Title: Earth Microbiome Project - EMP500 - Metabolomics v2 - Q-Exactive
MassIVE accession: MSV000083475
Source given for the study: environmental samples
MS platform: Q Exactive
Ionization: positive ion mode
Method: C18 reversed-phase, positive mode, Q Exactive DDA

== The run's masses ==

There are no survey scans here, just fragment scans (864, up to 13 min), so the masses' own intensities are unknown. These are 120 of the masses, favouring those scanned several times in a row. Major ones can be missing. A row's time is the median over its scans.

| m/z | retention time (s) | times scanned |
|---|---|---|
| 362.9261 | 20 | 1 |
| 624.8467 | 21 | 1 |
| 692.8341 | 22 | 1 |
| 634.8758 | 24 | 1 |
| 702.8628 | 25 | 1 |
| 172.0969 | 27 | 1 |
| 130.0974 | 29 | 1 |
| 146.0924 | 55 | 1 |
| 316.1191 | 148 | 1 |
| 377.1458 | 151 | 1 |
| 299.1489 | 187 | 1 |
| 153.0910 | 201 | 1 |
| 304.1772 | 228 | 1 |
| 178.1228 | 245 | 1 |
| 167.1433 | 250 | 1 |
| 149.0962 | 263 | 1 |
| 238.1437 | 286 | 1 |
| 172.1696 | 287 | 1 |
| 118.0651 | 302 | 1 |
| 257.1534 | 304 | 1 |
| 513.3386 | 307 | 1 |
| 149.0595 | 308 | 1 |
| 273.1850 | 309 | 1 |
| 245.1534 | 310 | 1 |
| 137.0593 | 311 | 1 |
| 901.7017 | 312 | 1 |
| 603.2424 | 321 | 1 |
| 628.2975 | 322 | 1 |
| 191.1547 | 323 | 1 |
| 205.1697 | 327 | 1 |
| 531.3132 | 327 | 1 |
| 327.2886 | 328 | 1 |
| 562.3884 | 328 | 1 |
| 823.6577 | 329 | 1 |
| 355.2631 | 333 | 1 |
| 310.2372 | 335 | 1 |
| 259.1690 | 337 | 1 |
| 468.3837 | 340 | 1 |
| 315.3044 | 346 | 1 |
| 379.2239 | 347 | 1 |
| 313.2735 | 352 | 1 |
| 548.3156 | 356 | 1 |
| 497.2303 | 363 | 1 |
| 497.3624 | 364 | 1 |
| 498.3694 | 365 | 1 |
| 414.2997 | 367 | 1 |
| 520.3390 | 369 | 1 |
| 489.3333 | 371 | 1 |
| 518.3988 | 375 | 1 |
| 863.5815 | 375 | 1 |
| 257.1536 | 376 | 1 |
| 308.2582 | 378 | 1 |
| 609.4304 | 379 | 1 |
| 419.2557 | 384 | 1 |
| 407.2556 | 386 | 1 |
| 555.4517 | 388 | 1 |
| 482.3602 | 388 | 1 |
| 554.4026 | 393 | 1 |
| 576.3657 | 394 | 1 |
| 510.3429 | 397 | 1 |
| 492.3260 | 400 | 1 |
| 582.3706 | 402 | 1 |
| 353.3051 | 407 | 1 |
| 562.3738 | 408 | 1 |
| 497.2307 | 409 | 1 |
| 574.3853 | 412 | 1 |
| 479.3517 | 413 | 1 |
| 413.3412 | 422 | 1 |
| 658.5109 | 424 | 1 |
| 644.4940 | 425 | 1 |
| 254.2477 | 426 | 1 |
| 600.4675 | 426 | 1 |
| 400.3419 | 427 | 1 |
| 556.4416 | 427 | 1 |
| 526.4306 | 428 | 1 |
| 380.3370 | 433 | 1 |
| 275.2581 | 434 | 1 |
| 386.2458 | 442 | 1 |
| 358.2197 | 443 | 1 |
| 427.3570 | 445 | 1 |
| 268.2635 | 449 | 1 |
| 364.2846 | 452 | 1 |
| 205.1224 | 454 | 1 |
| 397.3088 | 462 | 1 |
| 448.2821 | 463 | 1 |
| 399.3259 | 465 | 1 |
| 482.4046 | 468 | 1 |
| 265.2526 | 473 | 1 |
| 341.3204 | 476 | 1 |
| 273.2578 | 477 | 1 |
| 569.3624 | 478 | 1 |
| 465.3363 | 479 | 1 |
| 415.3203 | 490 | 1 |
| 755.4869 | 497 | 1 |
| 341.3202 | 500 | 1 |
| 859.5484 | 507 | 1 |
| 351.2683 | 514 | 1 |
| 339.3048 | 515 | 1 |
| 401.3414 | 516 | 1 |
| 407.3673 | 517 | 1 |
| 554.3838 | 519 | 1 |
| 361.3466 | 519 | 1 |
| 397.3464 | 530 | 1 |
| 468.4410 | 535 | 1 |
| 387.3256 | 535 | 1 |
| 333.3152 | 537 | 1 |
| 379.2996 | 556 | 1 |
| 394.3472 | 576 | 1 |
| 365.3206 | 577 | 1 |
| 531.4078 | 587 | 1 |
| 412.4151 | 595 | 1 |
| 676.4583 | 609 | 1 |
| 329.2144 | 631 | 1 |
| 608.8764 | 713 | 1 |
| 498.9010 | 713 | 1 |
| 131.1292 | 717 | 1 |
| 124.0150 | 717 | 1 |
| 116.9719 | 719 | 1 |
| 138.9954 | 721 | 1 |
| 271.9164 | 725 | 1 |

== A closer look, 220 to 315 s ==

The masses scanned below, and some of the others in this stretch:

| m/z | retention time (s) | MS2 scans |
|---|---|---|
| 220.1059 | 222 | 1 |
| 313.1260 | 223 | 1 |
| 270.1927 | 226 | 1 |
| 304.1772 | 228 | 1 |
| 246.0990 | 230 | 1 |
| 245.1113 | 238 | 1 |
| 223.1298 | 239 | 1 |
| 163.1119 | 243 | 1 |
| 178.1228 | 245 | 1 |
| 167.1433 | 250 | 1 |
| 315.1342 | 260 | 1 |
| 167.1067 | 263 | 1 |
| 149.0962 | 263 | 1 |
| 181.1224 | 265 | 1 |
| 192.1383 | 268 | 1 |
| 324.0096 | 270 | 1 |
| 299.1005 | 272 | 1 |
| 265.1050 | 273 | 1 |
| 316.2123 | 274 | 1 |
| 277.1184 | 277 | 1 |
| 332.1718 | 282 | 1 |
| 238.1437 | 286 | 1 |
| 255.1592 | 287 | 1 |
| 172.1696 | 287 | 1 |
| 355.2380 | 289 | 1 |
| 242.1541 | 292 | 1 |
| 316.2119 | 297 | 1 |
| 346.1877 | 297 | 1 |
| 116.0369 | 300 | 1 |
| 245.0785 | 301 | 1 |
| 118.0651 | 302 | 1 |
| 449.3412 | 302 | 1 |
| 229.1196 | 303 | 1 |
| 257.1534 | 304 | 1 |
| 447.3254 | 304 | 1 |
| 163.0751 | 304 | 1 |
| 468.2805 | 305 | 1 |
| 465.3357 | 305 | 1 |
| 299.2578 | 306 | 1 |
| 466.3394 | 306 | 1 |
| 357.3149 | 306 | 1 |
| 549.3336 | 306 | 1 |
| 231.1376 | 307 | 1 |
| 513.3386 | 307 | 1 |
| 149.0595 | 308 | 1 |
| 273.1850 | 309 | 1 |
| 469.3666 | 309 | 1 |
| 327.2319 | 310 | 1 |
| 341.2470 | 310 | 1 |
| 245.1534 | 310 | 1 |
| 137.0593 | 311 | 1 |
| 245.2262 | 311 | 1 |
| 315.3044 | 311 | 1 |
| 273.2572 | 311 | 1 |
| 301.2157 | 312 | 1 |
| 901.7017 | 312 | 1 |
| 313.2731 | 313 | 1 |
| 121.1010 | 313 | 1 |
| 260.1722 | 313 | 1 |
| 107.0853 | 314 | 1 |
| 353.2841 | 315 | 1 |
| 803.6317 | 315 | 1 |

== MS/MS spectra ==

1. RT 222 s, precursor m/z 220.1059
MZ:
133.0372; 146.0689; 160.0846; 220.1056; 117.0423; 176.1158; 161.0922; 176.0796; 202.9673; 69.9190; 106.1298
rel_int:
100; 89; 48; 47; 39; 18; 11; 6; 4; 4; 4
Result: Ion C9H15N3NaO2+, likely [M+Na]+ of C9H15N3O2; structure open. Likely class: Carboxylic acids and derivatives.
Peak assignments: 220.1056 C9H15N3NaO2+ (precursor); 176.1158 C8H15N3Na+ (loss of CO2); 176.0796 C7H11N3NaO+ (loss of C2H4O); 160.0846 C7H11N3Na+ (loss of C2H4O2); 146.0689 C6H9N3Na+ (loss of C3H6O2); 133.0372 C5H6N2NaO+ (loss of C4H9NO); 117.0423 C5H6N2Na+
Ranked candidates for C9H15N3O2 [M+Na]+: Hercynine, C[N+](C)(C)C(Cc1cnc[nH]1)C(=O)[O-] (25%); 2-[ethyl(methyl)amino]-3-(1H-imidazol-5-yl)propanoic acid, CCN(C)C(Cc1cnc[nH]1)C(=O)O (10%); not listed (65%)

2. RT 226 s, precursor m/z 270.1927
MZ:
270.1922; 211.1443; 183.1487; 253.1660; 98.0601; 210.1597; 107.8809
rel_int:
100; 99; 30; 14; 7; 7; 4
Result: Tentatively cyclo(L-Leu-Arg), CC(C)CC1NC(=O)C(CCCNC(=N)N)NC1=O or a related isomer (C12H23N5O2, [M+H]+). Likely class: Carboxylic acids and derivatives.
Peak assignments: 270.1922 C12H24N5O2+ (precursor); 253.1660 C12H21N4O2+ (loss of NH3); 211.1443 C11H19N2O2+ (loss of CH5N3); 210.1597 C11H20N3O+ (loss of CH4N2O); 183.1487 C10H19N2O+ (loss of C2H5N3O); 98.0601 C5H8NO+
Ranked candidates for C12H23N5O2 [M+H]+: cyclo(L-Leu-Arg), CC(C)CC1NC(=O)C(CCCNC(=N)N)NC1=O (25%); CCC(C)C1NC(=O)C(CCCNC(=N)N)NC1=O (in silico) (7%); not listed (68%)

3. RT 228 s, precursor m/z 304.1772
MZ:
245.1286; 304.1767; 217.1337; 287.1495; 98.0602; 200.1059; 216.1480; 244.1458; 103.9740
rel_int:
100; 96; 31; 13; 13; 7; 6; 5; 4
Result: Tentatively N=C(N)NCCCC1NC(=O)C(Cc2ccccc2)NC1=O or a related isomer (C15H21N5O2, [M+H]+). Likely class: Carboxylic acids and derivatives.
Peak assignments: 304.1767 C15H22N5O2+ (precursor); 287.1495 C15H19N4O2+ (loss of NH3); 245.1286 C14H17N2O2+ (loss of CH5N3); 217.1337 C13H17N2O+ (loss of C2H5N3O); 98.0602 C5H8NO+
Ranked candidates for C15H21N5O2 [M+H]+: N=C(N)NCCCC1NC(=O)C(Cc2ccccc2)NC1=O (43%); not listed (57%)

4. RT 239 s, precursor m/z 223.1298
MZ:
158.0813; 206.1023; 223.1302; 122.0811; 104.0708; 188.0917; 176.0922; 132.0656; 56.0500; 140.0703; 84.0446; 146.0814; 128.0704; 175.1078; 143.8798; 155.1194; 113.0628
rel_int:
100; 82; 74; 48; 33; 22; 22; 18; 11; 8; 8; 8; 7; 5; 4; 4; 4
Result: Ion C8H19N2O5+, likely [M+H]+ of C8H18N2O5; structure open.
Peak assignments: 223.1302 C8H19N2O5+ (precursor); 206.1023 C8H16NO5+ (loss of NH3); 188.0917 C8H14NO4+ (loss of H2O + NH3); 176.0922 C7H14NO4+ (loss of CH5NO); 175.1078 C7H15N2O3+ (loss of CH4O2); 158.0813 C7H12NO3+; 146.0814 C6H12NO3+ (loss of C2H7NO2); 140.0703 C7H10NO2+; 132.0656 C5H10NO3+ (loss of C3H9NO2); 128.0704 C6H10NO2+; 122.0811 C4H12NO3+; 104.0708 C4H10NO2+; 84.0446 C4H6NO+; 56.0500 C3H6N+

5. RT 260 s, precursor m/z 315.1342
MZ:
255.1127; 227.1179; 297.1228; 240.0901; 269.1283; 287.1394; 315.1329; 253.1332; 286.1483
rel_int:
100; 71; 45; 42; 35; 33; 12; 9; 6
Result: Ion C17H19N2O4+, likely [M+H]+ of C17H18N2O4; structure open.
Peak assignments: 315.1329 C17H19N2O4+ (precursor); 297.1228 C17H17N2O3+ (loss of H2O); 287.1394 C16H19N2O3+ (loss of CO); 269.1283 C16H17N2O2+ (loss of CH2O2); 255.1127 C15H15N2O2+ (loss of C2H4O2); 253.1332 C16H17N2O+ (loss of CH2O3); 240.0901 C14H12N2O2+•; 227.1179 C14H15N2O+ (loss of C3H4O3)

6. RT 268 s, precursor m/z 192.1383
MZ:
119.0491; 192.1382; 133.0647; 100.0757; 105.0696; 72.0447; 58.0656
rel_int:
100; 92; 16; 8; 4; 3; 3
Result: Neutral formula C12H17NO ([M+H]+); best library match DEET, SMILES CCN(CC)C(=O)c1cccc(C)c1. Compound class: Benzenoids > Benzene and substituted derivatives.
Peak assignments: 192.1382 C12H18NO+ (precursor); 133.0647 C9H9O+ (loss of C3H9N); 119.0491 C8H7O+ (*C(=O)c1cccc(C)c1); 105.0696 C8H9+ (loss of C4H9NO); 100.0757 C5H10NO+ (*C(=O)N(CC)CC); 72.0447 C3H6NO+

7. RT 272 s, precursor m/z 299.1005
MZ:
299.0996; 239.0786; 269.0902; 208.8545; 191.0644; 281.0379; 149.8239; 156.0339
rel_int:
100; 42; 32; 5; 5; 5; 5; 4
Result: Best ion formula, uncertain: C14H16N2NaO4+. This ion alone may not settle the call.
Peak assignments: 299.0996 C14H16N2NaO4+ (precursor); 269.0902 C13H14N2NaO3+ (loss of CH2O); 239.0786 C12H12N2NaO2+ (loss of C2H4O2)

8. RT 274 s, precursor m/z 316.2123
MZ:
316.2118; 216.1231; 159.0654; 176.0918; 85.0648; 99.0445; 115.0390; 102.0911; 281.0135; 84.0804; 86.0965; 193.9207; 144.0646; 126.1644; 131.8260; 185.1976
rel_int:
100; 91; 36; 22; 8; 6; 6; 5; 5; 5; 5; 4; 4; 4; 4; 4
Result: [M+H]+ of C16H29NO5; best candidate, uncertain: COC(=O)CCC(=O)OCCN1C(C)(C)CC(O)CC1(C)C.
Peak assignments: 316.2118 C16H30NO5+ (precursor); 216.1231 C10H18NO4+; 176.0918 C7H14NO4+; 159.0654 C7H11O4+; 144.0646 C6H10NO3+; 115.0390 C5H7O3+; 102.0911 C5H12NO+; 99.0445 C5H7O2+; 86.0965 C5H12N+; 85.0648 C5H9O+; 84.0804 C5H10N+
Ranked candidates for C16H29NO5 [M+H]+: COC(=O)CCC(=O)OCCN1C(C)(C)CC(O)CC1(C)C (64%); C=C(CC(=O)OC)OOCCN1C(C)(C)CC(O)CC1(C)C (6%); COC(=O)CCC(=O)OCCN1C(C)(C)CCC(O)C1(C)C (3%); not listed (27%)

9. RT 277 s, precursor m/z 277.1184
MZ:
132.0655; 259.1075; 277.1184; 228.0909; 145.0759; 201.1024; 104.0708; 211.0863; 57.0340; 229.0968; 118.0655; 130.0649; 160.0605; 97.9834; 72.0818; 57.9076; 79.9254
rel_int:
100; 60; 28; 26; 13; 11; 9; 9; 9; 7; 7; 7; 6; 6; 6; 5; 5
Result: Best ion formula, uncertain: C14H17N2O4+.
Peak assignments: 277.1184 C14H17N2O4+ (precursor); 259.1075 C14H15N2O3+ (loss of H2O); 211.0863 C13H11N2O+; 201.1024 C12H13N2O+ (loss of C2H4O3); 160.0605 C6H10NO4+; 145.0759 C9H9N2+; 132.0655 C5H10NO3+; 130.0649 C9H8N+; 118.0655 C8H8N+; 104.0708 C4H10NO2+; 72.0818 C4H10N+; 57.0340 C3H5O+

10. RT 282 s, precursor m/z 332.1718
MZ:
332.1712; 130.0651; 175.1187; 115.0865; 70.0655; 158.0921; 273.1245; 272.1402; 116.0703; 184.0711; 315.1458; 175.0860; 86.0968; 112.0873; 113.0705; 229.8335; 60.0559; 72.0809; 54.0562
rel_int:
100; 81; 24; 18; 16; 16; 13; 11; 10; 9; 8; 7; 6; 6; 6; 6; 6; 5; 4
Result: Ion C16H22N5O3+, likely [M+H]+ of C16H21N5O3; structure open. Likely class: Carboxylic acids and derivatives.
Peak assignments: 332.1712 C16H22N5O3+ (precursor); 315.1458 C16H19N4O3+ (loss of NH3); 272.1402 C15H18N3O2+ (loss of CH4N2O); 184.0711 C7H10N3O3+; 175.1187 C6H15N4O2+; 175.0860 C10H11N2O+; 158.0921 C6H12N3O2+; 130.0651 C9H8N+; 116.0703 C5H10NO2+; 115.0865 C5H11N2O+; 113.0705 C5H9N2O+; 112.0873 C5H10N3+; 86.0968 C5H12N+; 72.0809 C4H10N+; 70.0655 C4H8N+
Ranked candidates for C16H21N5O3 [M+H]+: N=C(N)NCCCC(NC(=O)Cc1c[nH]c2ccccc12)C(=O)O (in silico) (22%); not listed (78%)

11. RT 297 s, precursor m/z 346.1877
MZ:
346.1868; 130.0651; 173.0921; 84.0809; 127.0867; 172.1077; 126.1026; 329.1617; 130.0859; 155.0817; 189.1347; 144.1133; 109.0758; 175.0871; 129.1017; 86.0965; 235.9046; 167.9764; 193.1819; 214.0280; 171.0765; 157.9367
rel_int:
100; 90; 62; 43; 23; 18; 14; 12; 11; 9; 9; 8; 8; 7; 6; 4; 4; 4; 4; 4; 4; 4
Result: Best ion formula, uncertain: C17H24N5O3+.
Peak assignments: 346.1868 C17H24N5O3+ (precursor); 329.1617 C17H21N4O3+ (loss of NH3); 189.1347 C7H17N4O2+; 175.0871 C10H11N2O+; 173.0921 C7H13N2O3+; 172.1077 C7H14N3O2+; 171.0765 C7H11N2O3+; 155.0817 C7H11N2O2+; 144.1133 C6H14N3O+; 130.0859 C6H12NO2+; 130.0651 C9H8N+; 129.1017 C6H13N2O+; 127.0867 C6H11N2O+; 126.1026 C6H12N3+; 109.0758 C6H9N2+; 86.0965 C5H12N+; 84.0809 C5H10N+

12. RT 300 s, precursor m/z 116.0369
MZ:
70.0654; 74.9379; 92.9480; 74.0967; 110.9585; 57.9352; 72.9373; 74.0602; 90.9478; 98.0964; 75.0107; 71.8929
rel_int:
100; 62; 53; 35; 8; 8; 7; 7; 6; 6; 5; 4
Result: Formula: undetermined. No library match.

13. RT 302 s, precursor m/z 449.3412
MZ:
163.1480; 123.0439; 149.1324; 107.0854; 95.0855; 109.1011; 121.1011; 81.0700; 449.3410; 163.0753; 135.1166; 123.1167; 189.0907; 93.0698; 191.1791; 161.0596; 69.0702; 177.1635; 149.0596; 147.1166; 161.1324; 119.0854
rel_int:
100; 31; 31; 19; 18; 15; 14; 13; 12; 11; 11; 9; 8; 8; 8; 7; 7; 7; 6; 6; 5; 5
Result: Best ion formula, uncertain: C31H45O2+. Likely class: Prenol lipids.
Peak assignments: 449.3410 C31H45O2+ (precursor); 191.1791 C14H23+; 189.0907 C12H13O2+; 177.1635 C13H21+; 163.1480 C12H19+; 163.0753 C10H11O2+; 161.1324 C12H17+; 161.0596 C10H9O2+; 149.0596 C9H9O2+; 147.1166 C11H15+; 123.0439 C7H7O2+; 119.0854 C9H11+; 109.1011 C8H13+; 107.0854 C8H11+; 95.0855 C7H11+; 93.0698 C7H9+; 81.0700 C6H9+; 69.0702 C5H9+

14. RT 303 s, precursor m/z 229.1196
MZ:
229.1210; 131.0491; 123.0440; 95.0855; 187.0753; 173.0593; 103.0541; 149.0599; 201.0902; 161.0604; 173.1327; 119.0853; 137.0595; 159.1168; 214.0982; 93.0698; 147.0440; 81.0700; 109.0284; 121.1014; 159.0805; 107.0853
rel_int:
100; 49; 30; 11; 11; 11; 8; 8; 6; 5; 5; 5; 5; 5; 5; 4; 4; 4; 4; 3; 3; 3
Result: Ion formula C13H18NaO2+; adduct and structure open. This ion alone may not settle the call.
Peak assignments: 229.1210 C13H18NaO2+ (precursor); 159.1168 C12H15+ (loss of CH3NaO2); 159.0805 C11H11O+; 149.0599 C9H9O2+ (loss of C4H9Na); 137.0595 C8H9O2+ (loss of C5H9Na); 131.0491 C9H7O+; 123.0440 C7H7O2+; 119.0853 C9H11+; 109.0284 C6H5O2+; 107.0853 C8H11+; 103.0541 C8H7+; 95.0855 C7H11+; 93.0698 C7H9+; 81.0700 C6H9+

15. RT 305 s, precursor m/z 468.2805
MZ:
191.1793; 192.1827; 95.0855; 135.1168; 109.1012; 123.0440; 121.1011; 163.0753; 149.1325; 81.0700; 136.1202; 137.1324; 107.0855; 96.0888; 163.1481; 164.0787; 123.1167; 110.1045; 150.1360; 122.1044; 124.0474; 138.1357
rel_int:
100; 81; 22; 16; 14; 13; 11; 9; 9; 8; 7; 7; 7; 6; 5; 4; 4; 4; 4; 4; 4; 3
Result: Fragments with one fitting formula: 137.1324 C10H17+, 123.0440 C7H7O2+, 109.1012 C8H13+, 107.0855 C8H11+, 95.0855 C7H11+, 81.0700 C6H9+. Formula: undetermined. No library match.

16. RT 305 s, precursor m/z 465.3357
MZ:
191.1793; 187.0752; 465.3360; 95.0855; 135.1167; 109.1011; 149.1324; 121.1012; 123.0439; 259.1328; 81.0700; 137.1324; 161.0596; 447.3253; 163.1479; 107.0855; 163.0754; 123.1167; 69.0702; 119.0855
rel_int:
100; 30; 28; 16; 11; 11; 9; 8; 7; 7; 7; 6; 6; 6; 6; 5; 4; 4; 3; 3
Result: Best ion formula, uncertain: C31H45O3+.
Peak assignments: 465.3360 C31H45O3+ (precursor); 447.3253 C31H43O2+ (loss of H2O); 259.1328 C16H19O3+; 191.1793 C14H23+; 187.0752 C12H11O2+; 163.1479 C12H19+; 163.0754 C10H11O2+; 161.0596 C10H9O2+; 137.1324 C10H17+; 123.0439 C7H7O2+; 109.1011 C8H13+; 107.0855 C8H11+; 95.0855 C7H11+; 81.0700 C6H9+

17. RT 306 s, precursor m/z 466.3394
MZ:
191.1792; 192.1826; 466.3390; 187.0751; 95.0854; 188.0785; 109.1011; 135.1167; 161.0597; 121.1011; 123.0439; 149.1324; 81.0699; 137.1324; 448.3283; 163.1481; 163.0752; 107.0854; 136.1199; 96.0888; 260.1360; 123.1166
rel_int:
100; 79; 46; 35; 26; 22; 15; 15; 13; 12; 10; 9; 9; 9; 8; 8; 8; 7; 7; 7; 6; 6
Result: Fragments with one fitting formula: 163.1481 C12H19+, 137.1324 C10H17+, 123.0439 C7H7O2+, 109.1011 C8H13+, 107.0854 C8H11+, 95.0854 C7H11+, 81.0699 C6H9+. Formula: undetermined. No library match.

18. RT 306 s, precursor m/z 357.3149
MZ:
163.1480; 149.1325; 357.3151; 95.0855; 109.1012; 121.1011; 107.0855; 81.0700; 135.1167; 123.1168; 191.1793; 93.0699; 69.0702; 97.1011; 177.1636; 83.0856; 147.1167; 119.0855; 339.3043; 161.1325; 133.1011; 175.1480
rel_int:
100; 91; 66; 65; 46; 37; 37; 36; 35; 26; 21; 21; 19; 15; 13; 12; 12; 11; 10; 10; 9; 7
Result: Ion formula C25H41O+; adduct and structure open.
Peak assignments: 357.3151 C25H41O+ (precursor); 339.3043 C25H39+ (loss of H2O); 191.1793 C14H23+; 177.1636 C13H21+; 175.1480 C13H19+; 163.1480 C12H19+; 161.1325 C12H17+; 147.1167 C11H15+; 133.1011 C10H13+; 119.0855 C9H11+; 109.1012 C8H13+; 107.0855 C8H11+; 97.1011 C7H13+; 95.0855 C7H11+; 93.0699 C7H9+; 83.0856 C6H11+; 81.0700 C6H9+; 69.0702 C5H9+

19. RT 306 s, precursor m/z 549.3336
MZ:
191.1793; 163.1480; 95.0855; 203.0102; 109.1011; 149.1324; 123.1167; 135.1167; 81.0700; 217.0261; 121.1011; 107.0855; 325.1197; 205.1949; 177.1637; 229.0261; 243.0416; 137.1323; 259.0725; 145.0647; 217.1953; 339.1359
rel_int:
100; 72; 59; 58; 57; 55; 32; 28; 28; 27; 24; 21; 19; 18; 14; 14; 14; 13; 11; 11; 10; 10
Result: Ion C31H50O6P+; neutral C31H49O6P, RDBE 8; structure open.
Peak assignments: 339.1359 C17H24O5P+; 325.1197 C16H22O5P+; 259.0725 C11H16O5P+; 243.0416 C10H12O5P+; 229.0261 C9H10O5P+; 217.1953 C16H25+; 217.0261 C8H10O5P+; 205.1949 C15H25+; 203.0102 C7H8O5P+; 191.1793 C14H23+; 177.1637 C13H21+; 163.1480 C12H19+; 145.0647 C10H9O+; 137.1323 C10H17+; 109.1011 C8H13+; 107.0855 C8H11+; 95.0855 C7H11+; 81.0700 C6H9+

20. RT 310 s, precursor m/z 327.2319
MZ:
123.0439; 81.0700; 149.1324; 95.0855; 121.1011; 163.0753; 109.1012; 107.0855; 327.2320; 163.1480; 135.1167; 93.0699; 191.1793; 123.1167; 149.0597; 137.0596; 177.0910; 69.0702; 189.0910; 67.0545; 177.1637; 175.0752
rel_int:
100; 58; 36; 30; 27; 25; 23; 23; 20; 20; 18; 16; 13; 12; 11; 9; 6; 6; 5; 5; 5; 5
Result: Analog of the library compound (CC(C)=CCCC(C)=CCCC(C)=CCC=C(C)CCc1cc(O)ccc1O); mass difference -56.0626, -C4H8. Ion C22H31O2+, neutral C22H30O2. The formula is firmer than the structure.
Peak assignments: 327.2320 C22H31O2+ (precursor); 191.1793 C14H23+; 189.0910 C12H13O2+; 177.1637 C13H21+; 177.0910 C11H13O2+; 175.0752 C11H11O2+; 163.1480 C12H19+; 163.0753 C10H11O2+; 149.0597 C9H9O2+; 137.0596 C8H9O2+; 123.0439 C7H7O2+; 109.1012 C8H13+; 107.0855 C8H11+; 95.0855 C7H11+; 93.0699 C7H9+; 81.0700 C6H9+; 67.0545 C5H7+

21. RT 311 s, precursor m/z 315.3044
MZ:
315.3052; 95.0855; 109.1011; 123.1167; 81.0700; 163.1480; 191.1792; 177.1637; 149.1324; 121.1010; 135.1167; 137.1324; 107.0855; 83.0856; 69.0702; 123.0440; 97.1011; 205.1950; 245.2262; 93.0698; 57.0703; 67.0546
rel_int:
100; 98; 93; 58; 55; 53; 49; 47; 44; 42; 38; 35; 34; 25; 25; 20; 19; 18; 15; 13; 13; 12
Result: Ion formula C23H39+; adduct and structure open.
Peak assignments: 315.3052 C23H39+ (precursor); 245.2262 C18H29+ (loss of C5H10); 205.1950 C15H25+; 191.1792 C14H23+; 177.1637 C13H21+; 163.1480 C12H19+; 137.1324 C10H17+; 109.1011 C8H13+; 107.0855 C8H11+; 97.1011 C7H13+; 95.0855 C7H11+; 93.0698 C7H9+; 83.0856 C6H11+; 81.0700 C6H9+; 69.0702 C5H9+; 67.0546 C5H7+; 57.0703 C4H9+

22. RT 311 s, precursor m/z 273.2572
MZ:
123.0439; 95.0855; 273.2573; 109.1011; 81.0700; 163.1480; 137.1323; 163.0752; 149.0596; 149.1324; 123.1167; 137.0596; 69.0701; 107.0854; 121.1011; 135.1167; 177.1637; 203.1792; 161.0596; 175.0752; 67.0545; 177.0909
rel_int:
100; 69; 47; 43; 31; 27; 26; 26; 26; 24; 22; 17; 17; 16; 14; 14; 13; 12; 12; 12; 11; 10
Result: Ion formula C20H33+; adduct and structure open.
Peak assignments: 273.2573 C20H33+ (precursor); 203.1792 C15H23+ (loss of C5H10); 177.1637 C13H21+ (loss of C7H12); 163.1480 C12H19+; 137.1323 C10H17+; 109.1011 C8H13+; 107.0854 C8H11+; 95.0855 C7H11+; 81.0700 C6H9+; 69.0701 C5H9+; 67.0545 C5H7+

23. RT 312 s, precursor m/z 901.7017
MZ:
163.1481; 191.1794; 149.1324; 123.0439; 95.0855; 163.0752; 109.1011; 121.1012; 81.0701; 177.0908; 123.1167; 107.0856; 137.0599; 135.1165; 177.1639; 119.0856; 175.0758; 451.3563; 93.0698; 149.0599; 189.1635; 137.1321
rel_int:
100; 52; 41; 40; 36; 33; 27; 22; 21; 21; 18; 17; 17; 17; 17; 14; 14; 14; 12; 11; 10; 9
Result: Fragments with one fitting formula: 163.1481 C12H19+, 137.1321 C10H17+, 137.0599 C8H9O2+, 123.0439 C7H7O2+, 119.0856 C9H11+, 109.1011 C8H13+, 107.0856 C8H11+, 95.0855 C7H11+, 93.0698 C7H9+, 81.0701 C6H9+. Formula: undetermined. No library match.

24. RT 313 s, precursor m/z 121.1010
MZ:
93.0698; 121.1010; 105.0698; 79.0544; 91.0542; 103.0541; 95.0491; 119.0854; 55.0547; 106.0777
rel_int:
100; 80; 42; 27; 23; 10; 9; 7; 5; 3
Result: Ion formula C9H13+; adduct and structure open.
Peak assignments: 105.0698 C8H9+ (loss of CH4); 93.0698 C7H9+ (loss of C2H4); 91.0542 C7H7+ (loss of C2H6); 79.0544 C6H7+ (loss of C3H6); 55.0547 C4H7+ (loss of C5H6)

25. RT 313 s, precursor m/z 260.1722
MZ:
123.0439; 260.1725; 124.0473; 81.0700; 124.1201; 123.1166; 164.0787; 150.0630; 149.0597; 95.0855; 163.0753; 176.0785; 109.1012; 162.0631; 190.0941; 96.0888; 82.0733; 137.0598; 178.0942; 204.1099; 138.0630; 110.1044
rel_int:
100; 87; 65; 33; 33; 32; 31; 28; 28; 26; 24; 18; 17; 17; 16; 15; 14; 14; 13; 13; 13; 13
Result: Neutral losses: C4H8 to 204.1099. Fragments with one fitting formula: 109.1012 C8H13+, 95.0855 C7H11+, 81.0700 C6H9+. Formula: undetermined. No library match.

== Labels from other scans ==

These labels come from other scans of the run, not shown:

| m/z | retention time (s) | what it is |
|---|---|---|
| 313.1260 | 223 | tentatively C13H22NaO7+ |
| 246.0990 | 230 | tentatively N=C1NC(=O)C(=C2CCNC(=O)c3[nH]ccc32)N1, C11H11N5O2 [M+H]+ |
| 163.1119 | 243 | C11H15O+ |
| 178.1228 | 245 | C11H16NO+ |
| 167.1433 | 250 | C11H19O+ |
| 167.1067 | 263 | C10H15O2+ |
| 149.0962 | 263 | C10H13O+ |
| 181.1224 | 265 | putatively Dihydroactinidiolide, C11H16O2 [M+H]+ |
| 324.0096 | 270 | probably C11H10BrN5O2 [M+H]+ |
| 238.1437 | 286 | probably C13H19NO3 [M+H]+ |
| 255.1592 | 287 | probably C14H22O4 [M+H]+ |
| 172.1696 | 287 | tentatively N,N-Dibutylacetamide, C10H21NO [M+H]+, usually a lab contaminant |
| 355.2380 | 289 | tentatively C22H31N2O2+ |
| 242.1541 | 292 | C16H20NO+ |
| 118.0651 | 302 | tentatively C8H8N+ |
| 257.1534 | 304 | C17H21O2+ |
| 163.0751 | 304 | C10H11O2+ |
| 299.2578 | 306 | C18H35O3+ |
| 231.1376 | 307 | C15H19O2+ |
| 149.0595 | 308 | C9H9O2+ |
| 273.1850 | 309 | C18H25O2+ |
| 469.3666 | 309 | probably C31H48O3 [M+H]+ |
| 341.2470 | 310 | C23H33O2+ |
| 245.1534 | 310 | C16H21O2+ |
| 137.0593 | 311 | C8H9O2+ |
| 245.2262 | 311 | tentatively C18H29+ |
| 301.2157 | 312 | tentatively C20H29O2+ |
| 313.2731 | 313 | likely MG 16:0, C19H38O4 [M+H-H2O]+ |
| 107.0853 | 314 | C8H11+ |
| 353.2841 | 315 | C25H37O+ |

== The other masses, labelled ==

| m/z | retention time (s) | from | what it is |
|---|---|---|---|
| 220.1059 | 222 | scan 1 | probably C9H15N3O2 [M+Na]+ |
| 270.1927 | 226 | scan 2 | tentatively cyclo(L-Leu-Arg) or an isomer, C12H23N5O2 [M+H]+ |
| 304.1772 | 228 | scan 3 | tentatively N=C(N)NCCCC1NC(=O)C(Cc2ccccc2)NC1=O or an isomer, C15H21N5O2 [M+H]+ |
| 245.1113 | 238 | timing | probably [M+Na]+ of the molecule that gives 223.1298 (C8H18N2O5) |
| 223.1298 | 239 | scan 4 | probably C8H18N2O5 [M+H]+ |
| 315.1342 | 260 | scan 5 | probably C17H18N2O4 [M+H]+ |
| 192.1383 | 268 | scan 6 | putatively DEET, C12H17NO [M+H]+ |
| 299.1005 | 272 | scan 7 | tentatively C14H16N2NaO4+ |
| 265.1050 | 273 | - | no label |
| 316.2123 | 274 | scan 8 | tentatively COC(=O)CCC(=O)OCCN1C(C)(C)CC(O)CC1(C)C, C16H29NO5 [M+H]+, usually a lab contaminant |
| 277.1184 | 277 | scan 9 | tentatively C14H17N2O4+ |
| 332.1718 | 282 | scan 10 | probably C16H21N5O3 [M+H]+ |
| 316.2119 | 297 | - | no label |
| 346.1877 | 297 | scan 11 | tentatively C17H24N5O3+ |
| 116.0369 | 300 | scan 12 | no label |
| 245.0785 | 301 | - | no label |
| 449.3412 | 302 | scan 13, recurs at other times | tentatively C31H45O2+ (perhaps background, or a peak's tail) |
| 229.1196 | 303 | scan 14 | probably C13H18NaO2+ |
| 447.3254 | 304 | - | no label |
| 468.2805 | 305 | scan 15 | no label |
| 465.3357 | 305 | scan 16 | tentatively C31H45O3+ |
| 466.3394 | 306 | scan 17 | no label |
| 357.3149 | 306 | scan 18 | C25H41O+ |
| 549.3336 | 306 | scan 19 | C31H50O6P+ |
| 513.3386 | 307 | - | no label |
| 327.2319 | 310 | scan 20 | C22H31O2+ |
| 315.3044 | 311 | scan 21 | C23H39+ |
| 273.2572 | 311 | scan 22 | C20H33+ |
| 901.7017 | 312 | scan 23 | no label |
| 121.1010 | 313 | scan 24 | C9H13+ |
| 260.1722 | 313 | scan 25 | no label |
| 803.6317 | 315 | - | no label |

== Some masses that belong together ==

- At 239 s, 2 masses probably come from one molecule, C8H18N2O5: 223.1298 [M+H]+ and 245.1113 [M+Na]+.